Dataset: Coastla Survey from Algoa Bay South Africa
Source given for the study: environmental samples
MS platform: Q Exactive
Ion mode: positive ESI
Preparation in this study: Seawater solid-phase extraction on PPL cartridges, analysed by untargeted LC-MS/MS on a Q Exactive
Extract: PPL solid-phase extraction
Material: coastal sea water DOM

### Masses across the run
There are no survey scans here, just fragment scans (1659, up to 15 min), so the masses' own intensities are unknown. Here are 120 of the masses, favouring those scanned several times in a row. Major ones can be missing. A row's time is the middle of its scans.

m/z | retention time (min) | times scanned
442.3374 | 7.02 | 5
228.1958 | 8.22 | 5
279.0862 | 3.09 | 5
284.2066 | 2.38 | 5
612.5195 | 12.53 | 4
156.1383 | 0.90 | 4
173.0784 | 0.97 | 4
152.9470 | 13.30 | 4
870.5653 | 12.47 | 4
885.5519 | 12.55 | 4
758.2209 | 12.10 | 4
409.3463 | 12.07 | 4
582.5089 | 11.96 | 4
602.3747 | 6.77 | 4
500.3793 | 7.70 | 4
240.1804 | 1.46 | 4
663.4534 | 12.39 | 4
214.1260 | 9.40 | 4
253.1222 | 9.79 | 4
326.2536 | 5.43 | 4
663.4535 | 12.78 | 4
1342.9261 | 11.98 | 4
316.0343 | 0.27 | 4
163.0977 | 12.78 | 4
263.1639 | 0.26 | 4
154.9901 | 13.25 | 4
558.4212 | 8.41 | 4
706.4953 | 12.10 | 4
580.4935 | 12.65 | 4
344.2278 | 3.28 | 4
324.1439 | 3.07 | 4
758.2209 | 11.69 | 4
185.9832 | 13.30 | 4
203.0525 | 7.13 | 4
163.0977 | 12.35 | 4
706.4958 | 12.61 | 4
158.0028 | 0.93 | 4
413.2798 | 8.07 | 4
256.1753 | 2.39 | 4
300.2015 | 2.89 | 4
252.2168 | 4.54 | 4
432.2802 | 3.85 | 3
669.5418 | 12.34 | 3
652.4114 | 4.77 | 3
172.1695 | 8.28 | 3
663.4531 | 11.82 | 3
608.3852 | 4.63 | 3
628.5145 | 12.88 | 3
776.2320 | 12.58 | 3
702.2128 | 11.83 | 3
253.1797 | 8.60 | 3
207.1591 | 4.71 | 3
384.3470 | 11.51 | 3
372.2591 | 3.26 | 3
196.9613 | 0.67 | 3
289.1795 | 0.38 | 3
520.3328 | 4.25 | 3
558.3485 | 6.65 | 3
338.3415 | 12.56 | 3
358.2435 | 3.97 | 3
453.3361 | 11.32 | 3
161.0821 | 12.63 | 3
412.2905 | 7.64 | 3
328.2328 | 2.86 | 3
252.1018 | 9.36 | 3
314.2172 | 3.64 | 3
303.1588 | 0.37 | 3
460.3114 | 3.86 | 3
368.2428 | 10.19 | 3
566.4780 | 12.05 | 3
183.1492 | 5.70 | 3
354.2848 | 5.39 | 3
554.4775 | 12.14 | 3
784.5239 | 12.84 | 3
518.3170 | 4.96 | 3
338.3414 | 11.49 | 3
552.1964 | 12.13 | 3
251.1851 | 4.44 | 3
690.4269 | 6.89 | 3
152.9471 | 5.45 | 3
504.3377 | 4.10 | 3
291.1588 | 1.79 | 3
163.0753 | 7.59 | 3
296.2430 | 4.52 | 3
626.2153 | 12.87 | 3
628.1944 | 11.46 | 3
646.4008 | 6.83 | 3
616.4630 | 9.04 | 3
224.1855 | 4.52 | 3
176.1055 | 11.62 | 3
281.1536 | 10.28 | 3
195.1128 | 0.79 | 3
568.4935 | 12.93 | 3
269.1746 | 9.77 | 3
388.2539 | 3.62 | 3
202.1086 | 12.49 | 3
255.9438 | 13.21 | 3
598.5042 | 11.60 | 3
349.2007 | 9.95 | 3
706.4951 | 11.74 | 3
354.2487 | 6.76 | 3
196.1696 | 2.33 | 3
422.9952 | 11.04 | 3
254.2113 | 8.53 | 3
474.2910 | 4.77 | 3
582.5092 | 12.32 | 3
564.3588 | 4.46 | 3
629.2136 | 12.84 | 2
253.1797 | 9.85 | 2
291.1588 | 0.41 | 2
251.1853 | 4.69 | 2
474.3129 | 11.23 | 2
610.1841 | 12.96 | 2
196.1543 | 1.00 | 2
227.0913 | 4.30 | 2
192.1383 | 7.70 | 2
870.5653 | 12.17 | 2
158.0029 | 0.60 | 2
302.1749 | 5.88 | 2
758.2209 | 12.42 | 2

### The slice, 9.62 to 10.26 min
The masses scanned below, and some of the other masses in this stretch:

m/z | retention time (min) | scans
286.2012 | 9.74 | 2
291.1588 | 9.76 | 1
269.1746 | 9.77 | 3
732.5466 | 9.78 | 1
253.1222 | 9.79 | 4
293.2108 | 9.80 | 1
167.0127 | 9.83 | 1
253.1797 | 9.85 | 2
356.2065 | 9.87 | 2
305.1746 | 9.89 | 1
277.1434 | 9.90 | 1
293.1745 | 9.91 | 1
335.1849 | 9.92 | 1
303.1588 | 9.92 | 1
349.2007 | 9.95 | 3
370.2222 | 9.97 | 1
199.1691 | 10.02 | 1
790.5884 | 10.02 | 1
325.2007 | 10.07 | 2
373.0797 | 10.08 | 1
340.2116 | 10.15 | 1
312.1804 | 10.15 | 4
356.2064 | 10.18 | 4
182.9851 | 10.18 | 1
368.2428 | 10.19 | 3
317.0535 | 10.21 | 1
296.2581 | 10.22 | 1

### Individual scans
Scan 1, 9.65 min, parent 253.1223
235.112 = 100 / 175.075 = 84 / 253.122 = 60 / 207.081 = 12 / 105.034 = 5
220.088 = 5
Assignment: C17H17O2+; most likely C17H16O2 as [M+H]+. No structure assigned. Confidence 0.99.

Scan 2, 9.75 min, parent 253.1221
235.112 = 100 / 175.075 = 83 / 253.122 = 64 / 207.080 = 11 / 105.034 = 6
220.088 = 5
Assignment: C17H17O2+; most likely C17H16O2 as [M+H]+. No structure assigned. Confidence 0.99.

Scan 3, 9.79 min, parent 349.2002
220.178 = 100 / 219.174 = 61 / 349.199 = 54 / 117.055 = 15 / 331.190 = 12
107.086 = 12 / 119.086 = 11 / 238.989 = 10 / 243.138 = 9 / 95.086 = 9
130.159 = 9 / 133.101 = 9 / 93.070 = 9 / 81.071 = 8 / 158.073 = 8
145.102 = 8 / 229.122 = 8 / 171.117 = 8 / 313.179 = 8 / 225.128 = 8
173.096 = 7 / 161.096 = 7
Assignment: Losses from the precursor: H2O to 331.190. By mass alone: 130.159 C8H20N+, 119.086 C9H11+, 117.055 C5H9O3+, 107.086 C8H11+, 95.086 C7H11+.

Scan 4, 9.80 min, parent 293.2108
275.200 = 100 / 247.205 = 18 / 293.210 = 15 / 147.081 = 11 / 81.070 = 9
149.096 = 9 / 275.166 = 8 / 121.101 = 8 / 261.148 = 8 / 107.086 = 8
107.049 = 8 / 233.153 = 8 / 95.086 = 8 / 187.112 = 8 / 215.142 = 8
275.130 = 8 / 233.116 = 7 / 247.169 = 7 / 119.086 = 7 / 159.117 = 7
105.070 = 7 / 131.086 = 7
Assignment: Ion formula C18H29O3+; adduct and structure open.

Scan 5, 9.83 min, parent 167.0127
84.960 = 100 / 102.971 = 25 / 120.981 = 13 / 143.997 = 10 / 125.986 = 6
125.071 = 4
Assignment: Reads as inorganic or metal-containing ion. Confidence 0.80.

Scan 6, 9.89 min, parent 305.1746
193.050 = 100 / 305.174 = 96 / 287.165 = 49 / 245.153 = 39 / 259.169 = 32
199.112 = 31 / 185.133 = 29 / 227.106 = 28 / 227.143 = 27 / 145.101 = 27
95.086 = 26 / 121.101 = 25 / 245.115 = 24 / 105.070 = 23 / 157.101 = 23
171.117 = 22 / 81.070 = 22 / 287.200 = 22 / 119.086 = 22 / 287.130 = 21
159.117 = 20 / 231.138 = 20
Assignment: Ion formula C18H25O4+; adduct and structure open. Confidence 1.00.

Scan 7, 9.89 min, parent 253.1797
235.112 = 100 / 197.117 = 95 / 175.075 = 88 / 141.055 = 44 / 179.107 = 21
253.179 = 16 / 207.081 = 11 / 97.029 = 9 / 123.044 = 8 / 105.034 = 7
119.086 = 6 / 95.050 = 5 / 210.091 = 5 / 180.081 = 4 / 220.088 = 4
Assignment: Assigned ions: 197.117 C11H17O3+, 179.107 C11H15O2+, 141.055 C7H9O3+. C15H25O3+; most likely C15H24O3 as [M+H]+. No structure assigned.

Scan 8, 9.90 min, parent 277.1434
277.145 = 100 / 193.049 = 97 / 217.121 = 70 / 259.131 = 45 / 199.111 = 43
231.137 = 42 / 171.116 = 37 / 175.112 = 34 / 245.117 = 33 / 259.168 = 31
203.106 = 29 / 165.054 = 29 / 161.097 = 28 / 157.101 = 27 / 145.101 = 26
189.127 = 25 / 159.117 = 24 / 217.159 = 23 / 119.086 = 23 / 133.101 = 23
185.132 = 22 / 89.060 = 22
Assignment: Ion formula C16H21O4+; adduct and structure open. Confidence 1.00.

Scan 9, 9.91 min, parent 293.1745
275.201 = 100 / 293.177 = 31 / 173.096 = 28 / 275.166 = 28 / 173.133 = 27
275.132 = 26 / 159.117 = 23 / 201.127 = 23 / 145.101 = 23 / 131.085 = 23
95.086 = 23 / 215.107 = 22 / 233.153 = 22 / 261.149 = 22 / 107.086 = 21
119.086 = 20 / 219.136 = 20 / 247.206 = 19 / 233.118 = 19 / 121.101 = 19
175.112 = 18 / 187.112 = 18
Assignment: Fragment formulas: 275.166 C17H23O3+, 201.127 C14H17O+, 173.133 C13H17+, 173.096 C12H13O+, 159.117 C12H15+, 145.101 C11H13+. Ion formula C17H25O4+; adduct and structure open. Confidence 0.99.

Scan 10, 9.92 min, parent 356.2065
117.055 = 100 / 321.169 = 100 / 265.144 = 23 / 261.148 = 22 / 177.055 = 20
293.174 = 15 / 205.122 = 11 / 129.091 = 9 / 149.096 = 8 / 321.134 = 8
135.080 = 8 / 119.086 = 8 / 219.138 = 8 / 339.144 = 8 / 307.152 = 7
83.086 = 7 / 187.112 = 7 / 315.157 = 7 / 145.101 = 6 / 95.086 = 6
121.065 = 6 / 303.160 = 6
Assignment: Fragments: 321.169 C18H25O5+, 265.144 C15H21O4+, 261.148 C16H21O3+, 205.122 C13H17O2+, 177.055 C10H9O3+, 117.055 C5H9O3+. Ion formula C18H30NO6+; adduct and structure open. Confidence 0.94.

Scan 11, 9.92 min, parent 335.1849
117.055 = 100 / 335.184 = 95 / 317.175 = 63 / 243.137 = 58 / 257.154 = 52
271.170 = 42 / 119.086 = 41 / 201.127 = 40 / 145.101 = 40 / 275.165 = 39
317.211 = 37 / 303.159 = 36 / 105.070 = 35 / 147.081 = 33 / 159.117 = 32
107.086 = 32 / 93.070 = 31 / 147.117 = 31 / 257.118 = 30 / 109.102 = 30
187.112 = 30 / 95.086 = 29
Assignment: Ion formula C19H27O5+; adduct and structure open. Confidence 1.00.

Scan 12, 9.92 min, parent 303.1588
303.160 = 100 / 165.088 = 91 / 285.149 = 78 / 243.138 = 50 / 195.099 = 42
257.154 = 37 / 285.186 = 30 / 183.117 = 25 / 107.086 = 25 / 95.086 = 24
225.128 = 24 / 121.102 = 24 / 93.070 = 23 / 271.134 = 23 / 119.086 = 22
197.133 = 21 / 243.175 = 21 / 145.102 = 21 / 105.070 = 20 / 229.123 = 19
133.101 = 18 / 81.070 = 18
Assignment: Assigned ions: 285.149 C18H21O3+, 257.154 C17H21O2+, 183.117 C14H15+. Best ion formula, uncertain: C18H23O4+. Confidence 0.82.

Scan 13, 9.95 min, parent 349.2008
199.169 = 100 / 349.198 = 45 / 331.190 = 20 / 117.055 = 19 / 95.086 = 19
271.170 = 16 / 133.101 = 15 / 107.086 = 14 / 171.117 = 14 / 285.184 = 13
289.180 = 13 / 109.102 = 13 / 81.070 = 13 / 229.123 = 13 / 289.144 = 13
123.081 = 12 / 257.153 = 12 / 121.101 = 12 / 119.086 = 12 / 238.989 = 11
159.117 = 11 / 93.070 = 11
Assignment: Ion formula C20H29O5+; adduct and structure open. Confidence 1.00.

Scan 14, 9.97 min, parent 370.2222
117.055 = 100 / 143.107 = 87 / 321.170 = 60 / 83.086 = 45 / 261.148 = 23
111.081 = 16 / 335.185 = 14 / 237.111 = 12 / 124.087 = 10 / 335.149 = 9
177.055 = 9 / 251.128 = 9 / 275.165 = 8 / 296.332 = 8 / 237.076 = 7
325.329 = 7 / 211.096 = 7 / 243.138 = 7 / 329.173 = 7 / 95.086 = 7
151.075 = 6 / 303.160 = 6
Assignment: C19H32NO6+; most likely C19H28O6 as [M+NH4]+. No structure assigned. Confidence 0.95.

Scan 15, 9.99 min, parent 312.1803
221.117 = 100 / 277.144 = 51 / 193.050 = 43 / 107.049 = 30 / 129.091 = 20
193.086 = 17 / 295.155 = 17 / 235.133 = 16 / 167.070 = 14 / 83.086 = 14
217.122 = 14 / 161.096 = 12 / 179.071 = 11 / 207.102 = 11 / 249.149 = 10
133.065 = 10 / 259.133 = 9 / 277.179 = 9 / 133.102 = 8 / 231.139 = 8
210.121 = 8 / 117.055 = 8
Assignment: Ion formula C16H26NO5+; adduct and structure open. Confidence 0.97.

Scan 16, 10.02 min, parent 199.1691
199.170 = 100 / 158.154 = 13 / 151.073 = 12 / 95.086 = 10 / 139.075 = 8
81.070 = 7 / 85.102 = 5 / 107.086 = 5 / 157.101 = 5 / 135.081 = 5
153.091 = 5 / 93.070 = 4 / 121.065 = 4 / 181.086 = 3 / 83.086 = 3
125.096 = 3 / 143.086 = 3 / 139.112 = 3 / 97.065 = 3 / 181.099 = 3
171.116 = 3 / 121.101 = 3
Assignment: Assigned product ions: 107.086 C8H11+, 95.086 C7H11+, 93.070 C7H9+, 85.102 C6H13+, 83.086 C6H11+, 81.070 C6H9+. Ion formula C12H23O2+; adduct and structure open.

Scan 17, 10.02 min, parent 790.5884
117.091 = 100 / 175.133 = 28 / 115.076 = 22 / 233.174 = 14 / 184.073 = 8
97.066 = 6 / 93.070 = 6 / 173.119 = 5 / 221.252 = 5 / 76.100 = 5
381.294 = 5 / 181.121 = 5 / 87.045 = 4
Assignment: [M+NH4]+ of C39H80O14, probably CC(O)COC(C)COC(C)COC(C)COC(C)COC(C)COC(C)COC(C)COC(C)COC(C)COC(C)COC(C)COC(C)CO. Confidence 0.74.
Possible structures for C39H80O14 [M+NH4]+ (probability):
- CC(O)COC(C)COC(C)COC(C)COC(C)COC(C)COC(C)COC(C)COC(C)COC(C)COC(C)COC(C)COC(C)CO 0.74
- none of these 0.26

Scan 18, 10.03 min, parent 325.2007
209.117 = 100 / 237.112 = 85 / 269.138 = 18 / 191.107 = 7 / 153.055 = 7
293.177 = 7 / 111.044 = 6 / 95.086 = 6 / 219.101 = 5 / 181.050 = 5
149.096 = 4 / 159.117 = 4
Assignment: C18H29O5+; most likely C18H28O5 as [M+H]+. No structure assigned. Confidence 0.81.

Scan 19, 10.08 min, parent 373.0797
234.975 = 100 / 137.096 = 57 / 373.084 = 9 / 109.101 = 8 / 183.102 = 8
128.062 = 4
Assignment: Ranked ion formulas (unconfirmed): C20H22BrO2+ 0.42. By mass alone: 137.096 C9H13O+, 109.101 C8H13+.

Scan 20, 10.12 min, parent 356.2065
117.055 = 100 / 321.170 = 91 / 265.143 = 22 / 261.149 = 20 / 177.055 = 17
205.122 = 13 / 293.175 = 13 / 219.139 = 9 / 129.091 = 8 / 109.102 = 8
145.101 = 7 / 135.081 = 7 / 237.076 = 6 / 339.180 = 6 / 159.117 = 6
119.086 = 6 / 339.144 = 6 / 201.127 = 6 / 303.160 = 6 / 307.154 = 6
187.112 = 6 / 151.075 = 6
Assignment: Ion formula C18H30NO6+; adduct and structure open. Confidence 0.94.

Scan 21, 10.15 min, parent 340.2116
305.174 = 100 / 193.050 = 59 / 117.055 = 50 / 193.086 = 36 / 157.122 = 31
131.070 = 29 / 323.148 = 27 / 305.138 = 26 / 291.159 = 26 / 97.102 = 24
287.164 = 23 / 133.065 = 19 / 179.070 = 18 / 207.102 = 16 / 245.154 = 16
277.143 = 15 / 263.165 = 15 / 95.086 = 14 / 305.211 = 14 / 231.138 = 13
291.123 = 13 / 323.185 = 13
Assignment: Assigned product ions: 305.174 C18H25O4+, 193.086 C11H13O3+, 117.055 C5H9O3+. C18H30NO5+; most likely C18H26O5 as [M+NH4]+. No structure assigned. Confidence 0.75.

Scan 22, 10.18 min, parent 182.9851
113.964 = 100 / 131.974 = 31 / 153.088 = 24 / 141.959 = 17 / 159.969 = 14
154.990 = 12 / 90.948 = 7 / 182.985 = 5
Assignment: Reads as inorganic or metal-containing ion. This scan alone may not settle the call. Confidence 0.78.

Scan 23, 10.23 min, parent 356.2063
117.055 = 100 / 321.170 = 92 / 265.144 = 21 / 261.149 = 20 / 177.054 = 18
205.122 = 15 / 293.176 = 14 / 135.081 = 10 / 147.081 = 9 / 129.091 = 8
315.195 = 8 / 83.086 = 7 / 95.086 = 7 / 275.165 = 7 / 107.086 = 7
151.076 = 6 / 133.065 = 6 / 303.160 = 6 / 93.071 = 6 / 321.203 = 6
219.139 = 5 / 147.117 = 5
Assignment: C18H30NO6+; most likely C18H26O6 as [M+NH4]+. No structure assigned. Confidence 0.87.

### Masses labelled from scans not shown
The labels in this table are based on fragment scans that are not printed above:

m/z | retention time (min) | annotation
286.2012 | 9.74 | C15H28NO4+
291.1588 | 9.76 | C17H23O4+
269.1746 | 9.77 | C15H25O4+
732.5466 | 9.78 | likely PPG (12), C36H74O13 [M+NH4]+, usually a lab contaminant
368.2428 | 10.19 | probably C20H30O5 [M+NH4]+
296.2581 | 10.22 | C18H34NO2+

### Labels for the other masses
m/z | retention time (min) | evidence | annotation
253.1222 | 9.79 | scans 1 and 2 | probably C17H16O2 [M+H]+
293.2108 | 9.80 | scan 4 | probably C18H29O3+
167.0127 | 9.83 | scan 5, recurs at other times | probably an inorganic or metal-containing ion (perhaps background, or a peak's tail)
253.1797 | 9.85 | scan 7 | probably C15H24O3 [M+H]+
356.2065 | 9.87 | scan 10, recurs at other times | C18H30NO6+ (perhaps background, or a peak's tail)
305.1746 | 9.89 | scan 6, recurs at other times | C18H25O4+ (perhaps background, or a peak's tail)
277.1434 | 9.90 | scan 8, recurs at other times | C16H21O4+ (perhaps background, or a peak's tail)
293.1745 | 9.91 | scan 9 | C17H25O4+
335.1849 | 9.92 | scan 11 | C19H27O5+
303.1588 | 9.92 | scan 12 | tentatively C18H23O4+
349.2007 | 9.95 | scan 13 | C20H29O5+
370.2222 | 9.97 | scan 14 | probably C19H28O6 [M+NH4]+
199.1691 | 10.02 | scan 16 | probably C12H23O2+
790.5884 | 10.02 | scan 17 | likely CC(O)COC(C)COC(C)COC(C)COC(C)COC(C)COC(C)COC(C)COC(C)COC(C)COC(C)COC(C)COC(C)CO, C39H80O14 [M+NH4]+, usually a lab contaminant
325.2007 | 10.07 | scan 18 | probably C18H28O5 [M+H]+
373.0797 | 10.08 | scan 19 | unknown
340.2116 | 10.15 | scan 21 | probably C18H26O5 [M+NH4]+
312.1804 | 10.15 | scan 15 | C16H26NO5+
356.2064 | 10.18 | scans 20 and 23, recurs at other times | probably C18H26O6 [M+NH4]+ (perhaps background, or a peak's tail)
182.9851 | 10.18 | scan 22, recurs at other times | probably an inorganic or metal-containing ion (perhaps background, or a peak's tail)
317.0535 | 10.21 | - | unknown